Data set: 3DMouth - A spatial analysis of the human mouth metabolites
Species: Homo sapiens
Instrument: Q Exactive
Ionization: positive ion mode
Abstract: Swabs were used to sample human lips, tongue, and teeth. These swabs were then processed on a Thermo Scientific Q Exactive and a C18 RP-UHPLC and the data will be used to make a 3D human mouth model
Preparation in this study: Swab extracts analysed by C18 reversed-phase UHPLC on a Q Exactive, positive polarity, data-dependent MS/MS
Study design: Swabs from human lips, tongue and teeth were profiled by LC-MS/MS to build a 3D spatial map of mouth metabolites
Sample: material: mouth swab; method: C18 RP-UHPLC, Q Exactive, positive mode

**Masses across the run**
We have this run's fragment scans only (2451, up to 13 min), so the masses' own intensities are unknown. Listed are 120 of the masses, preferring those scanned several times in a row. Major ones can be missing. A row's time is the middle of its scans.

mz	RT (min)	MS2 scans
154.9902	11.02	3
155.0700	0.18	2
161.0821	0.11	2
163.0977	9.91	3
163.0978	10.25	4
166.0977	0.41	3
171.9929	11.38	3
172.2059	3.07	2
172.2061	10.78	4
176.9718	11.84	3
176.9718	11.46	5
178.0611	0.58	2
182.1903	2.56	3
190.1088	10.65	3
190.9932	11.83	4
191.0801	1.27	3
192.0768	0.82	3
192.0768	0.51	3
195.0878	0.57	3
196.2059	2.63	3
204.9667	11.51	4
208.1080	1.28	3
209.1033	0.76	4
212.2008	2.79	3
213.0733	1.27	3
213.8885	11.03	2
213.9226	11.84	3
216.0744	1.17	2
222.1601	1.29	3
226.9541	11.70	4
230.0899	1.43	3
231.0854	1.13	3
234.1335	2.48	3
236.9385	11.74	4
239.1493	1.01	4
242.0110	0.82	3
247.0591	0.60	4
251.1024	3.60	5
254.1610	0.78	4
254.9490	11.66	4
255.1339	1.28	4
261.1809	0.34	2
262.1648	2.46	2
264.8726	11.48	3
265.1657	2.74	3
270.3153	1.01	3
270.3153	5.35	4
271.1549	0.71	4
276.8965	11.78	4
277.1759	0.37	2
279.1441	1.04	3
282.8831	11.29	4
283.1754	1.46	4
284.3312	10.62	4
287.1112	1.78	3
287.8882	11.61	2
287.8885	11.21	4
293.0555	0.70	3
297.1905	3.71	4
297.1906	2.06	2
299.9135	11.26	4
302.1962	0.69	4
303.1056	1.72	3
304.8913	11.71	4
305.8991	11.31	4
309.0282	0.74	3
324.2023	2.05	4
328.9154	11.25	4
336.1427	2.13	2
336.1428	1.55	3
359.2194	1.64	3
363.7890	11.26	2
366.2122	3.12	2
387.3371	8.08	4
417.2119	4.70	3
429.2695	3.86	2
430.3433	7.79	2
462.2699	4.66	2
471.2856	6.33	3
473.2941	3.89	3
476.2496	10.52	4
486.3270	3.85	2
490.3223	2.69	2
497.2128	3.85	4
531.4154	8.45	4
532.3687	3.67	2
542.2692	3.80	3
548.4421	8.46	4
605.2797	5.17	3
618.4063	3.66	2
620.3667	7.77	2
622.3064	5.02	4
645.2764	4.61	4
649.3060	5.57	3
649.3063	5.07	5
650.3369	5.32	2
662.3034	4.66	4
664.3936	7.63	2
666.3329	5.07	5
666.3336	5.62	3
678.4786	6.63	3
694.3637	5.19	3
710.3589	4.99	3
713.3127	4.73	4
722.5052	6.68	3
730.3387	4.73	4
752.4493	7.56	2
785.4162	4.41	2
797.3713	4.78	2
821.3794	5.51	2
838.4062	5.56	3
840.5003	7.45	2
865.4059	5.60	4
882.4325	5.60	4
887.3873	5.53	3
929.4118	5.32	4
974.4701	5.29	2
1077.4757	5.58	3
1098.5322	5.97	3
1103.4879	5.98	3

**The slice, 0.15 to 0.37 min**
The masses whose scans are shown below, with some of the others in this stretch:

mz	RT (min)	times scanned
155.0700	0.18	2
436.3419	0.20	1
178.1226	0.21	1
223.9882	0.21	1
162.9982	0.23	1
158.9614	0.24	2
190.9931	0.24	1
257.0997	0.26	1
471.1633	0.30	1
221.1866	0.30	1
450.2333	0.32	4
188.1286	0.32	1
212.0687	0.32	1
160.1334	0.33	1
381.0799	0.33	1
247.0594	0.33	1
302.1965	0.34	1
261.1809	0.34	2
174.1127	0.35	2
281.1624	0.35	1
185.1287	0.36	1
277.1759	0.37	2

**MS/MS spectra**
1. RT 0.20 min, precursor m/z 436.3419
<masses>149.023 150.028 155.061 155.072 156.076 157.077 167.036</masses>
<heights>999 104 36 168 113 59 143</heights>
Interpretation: C26H46NO4+; most likely C26H42O4 as [M+NH4]+. No structure assigned. Estimated probability 0.78. Likely class: Benzene and substituted derivatives. A better scan would help confirm this.
Peaks:
- m/z 149.023 C8H5O3+
- m/z 167.036 C8H7O4+
Chance of each structure for C26H42O4 [M+NH4]+:
- Dinonyl phthalate, CCCCCCCCCOC(=O)c1ccccc1C(=O)OCCCCCCCCC: 0.07
- dinonan-2-yl benzene-1,3-dicarboxylate, CCCCCCCC(C)OC(=O)c1cccc(C(=O)OC(C)CCCCCCC)c1: 0.03
- other: 0.90

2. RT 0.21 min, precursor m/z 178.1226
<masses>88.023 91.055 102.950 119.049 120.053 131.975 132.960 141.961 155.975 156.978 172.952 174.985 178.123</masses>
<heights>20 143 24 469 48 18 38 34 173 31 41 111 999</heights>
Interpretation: Best ion formula, uncertain: C11H16NO+. Estimated probability 0.87.
Peaks:
- m/z 91.055 C7H7+ (loss of C4H9NO)
- m/z 119.049 C8H7O+ (loss of C3H9N)
- m/z 178.123 C11H16NO+ (precursor)

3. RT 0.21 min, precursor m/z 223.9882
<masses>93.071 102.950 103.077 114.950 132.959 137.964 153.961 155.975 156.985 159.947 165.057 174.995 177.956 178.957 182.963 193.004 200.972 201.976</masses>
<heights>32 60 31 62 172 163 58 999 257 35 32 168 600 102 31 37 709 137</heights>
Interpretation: Reads as inorganic or metal-containing ion. Estimated probability 0.80.

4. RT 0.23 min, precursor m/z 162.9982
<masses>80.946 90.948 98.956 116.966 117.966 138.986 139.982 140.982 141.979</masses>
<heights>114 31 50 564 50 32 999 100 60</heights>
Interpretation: Reads as inorganic or metal-containing ion. Estimated probability 0.80.

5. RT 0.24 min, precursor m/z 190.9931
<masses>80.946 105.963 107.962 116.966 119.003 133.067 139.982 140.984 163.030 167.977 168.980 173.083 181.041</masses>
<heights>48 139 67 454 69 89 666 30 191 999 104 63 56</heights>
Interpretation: Reads as inorganic or metal-containing ion. Estimated probability 0.80.

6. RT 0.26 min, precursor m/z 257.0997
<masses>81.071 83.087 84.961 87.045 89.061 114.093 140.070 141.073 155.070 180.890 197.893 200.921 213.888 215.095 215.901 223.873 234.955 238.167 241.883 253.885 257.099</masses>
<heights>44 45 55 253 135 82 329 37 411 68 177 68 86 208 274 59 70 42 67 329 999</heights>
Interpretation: Ion formula C10H18NaO6+; adduct and structure open. This ion alone may not settle the call.

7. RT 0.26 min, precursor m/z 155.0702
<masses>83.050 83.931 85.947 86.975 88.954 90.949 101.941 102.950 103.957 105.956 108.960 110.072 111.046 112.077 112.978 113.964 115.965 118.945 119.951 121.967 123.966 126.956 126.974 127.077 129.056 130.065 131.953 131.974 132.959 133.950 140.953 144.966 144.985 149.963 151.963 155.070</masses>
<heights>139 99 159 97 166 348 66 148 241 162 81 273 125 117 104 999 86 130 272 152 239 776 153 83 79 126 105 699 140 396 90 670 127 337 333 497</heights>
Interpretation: Best ion formula, uncertain: C8H11O3+. May be an in-source fragment. Some main peaks are unassigned, so the spectrum may be mixed.

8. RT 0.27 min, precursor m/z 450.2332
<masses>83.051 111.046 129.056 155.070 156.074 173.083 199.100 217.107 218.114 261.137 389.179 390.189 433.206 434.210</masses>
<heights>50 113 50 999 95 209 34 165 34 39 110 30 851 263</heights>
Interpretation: [M+NH4]+ of C20H32O10, probably 1,4,7,14,17,20-hexaoxacyclohexacosane-8,13,21,26-tetrone, O=C1CCCCC(=O)OCCOCCOC(=O)CCCCC(=O)OCCOCCO1. Estimated probability 0.74. Likely class: Carboxylic acids and derivatives.
Peaks:
- m/z 83.051 C5H7O+
- m/z 111.046 C6H7O2+
- m/z 129.056 C6H9O3+
- m/z 389.179 C18H29O9+ (loss of C2H7NO)
- m/z 433.206 C20H33O10+ (loss of NH3)
Chance of each structure for C20H32O10 [M+NH4]+:
- 1,4,7,14,17,20-hexaoxacyclohexacosane-8,13,21,26-tetrone, O=C1CCCCC(=O)OCCOCCOC(=O)CCCCC(=O)OCCOCCO1: 0.74
- other: 0.26

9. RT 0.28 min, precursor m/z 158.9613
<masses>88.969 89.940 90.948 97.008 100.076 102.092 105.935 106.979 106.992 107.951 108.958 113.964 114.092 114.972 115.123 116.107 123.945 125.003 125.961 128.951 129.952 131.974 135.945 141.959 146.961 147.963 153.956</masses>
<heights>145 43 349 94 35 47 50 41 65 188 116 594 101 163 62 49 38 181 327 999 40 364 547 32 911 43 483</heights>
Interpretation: Reads as salt cluster ion. Estimated probability 0.80.

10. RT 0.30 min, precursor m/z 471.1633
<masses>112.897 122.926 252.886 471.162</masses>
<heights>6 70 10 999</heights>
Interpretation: Ion formula C20H32KO10+; adduct and structure open. This ion alone may not settle the call.

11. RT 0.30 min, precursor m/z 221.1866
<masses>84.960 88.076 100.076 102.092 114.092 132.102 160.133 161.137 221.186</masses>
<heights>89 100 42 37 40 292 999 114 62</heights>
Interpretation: C10H25N2O3+; most likely C10H24N2O3 as [M+H]+. No structure assigned. Estimated probability 0.77.
Peaks:
- m/z 88.076 C4H10NO+
- m/z 100.076 C5H10NO+
- m/z 132.102 C6H14NO2+ (loss of C4H11NO)
- m/z 160.133 C8H18NO2+ (loss of C2H7NO)
- m/z 221.186 C10H25N2O3+ (precursor)

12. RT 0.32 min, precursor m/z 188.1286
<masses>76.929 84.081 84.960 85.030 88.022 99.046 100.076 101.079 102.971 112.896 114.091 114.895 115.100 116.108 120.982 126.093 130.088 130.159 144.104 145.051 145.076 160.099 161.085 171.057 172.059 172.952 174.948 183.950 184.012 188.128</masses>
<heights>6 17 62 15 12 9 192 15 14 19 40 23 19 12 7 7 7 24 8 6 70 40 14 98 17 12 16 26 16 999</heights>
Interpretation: Best ion formula, uncertain: C9H18NO3+.

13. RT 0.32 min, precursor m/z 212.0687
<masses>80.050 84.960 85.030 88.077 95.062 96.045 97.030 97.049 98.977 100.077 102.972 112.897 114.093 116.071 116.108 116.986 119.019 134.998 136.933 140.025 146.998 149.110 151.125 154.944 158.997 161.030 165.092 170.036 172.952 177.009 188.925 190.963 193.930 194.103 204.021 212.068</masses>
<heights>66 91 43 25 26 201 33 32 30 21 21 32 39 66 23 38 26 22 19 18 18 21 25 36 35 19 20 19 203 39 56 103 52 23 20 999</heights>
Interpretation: Best ion formula, uncertain: C8H15KNO3+. This ion alone may not settle the call.

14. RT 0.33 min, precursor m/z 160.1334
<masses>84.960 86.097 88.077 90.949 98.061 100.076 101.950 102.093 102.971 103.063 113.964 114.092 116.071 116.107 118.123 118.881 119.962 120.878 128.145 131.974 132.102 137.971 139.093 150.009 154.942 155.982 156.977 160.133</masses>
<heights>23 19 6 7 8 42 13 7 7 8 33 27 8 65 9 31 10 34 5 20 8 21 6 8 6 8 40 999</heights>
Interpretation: Ion formula C8H18NO2+; adduct and structure open.

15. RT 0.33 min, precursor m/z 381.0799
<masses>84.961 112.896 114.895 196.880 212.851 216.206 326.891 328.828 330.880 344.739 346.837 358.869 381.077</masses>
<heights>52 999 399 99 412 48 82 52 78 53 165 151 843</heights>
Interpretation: Reads as inorganic or metal-containing ion. Estimated probability 0.80.

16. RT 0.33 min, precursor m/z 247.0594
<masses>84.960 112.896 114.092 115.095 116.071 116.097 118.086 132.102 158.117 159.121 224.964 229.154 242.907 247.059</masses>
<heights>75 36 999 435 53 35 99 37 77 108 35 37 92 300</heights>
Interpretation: Low-mass fragments fit 118.086 C5H12NO2+, 116.071 C5H10NO2+. No confident formula. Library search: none.

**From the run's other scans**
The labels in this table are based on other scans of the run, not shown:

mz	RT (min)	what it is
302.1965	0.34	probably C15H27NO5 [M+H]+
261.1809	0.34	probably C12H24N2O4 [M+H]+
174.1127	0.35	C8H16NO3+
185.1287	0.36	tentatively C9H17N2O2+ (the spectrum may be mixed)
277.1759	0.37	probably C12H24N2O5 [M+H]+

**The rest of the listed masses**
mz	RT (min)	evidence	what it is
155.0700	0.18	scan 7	tentatively C8H11O3+ (the spectrum may be mixed)
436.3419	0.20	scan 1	probably C26H42O4 [M+NH4]+
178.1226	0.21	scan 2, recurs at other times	tentatively C11H16NO+ (perhaps background, or a peak's tail)
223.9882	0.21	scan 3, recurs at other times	probably an inorganic or metal-containing ion (perhaps background, or a peak's tail)
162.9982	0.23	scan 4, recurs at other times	probably an inorganic or metal-containing ion (perhaps background, or a peak's tail)
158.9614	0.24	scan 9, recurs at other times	probably a salt cluster ion (perhaps background, or a peak's tail)
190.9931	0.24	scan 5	probably an inorganic or metal-containing ion
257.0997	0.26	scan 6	probably C10H18NaO6+
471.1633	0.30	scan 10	probably C20H32KO10+
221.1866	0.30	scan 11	probably C10H24N2O3 [M+H]+
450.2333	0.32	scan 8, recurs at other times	likely 1,4,7,14,17,20-hexaoxacyclohexacosane-8,13,21,26-tetrone, C20H32O10 [M+NH4]+, usually a lab contaminant (perhaps background, or a peak's tail)
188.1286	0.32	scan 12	tentatively C9H18NO3+
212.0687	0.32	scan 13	tentatively C8H15KNO3+
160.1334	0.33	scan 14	probably C8H18NO2+
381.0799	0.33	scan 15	probably an inorganic or metal-containing ion
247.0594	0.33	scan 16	unknown
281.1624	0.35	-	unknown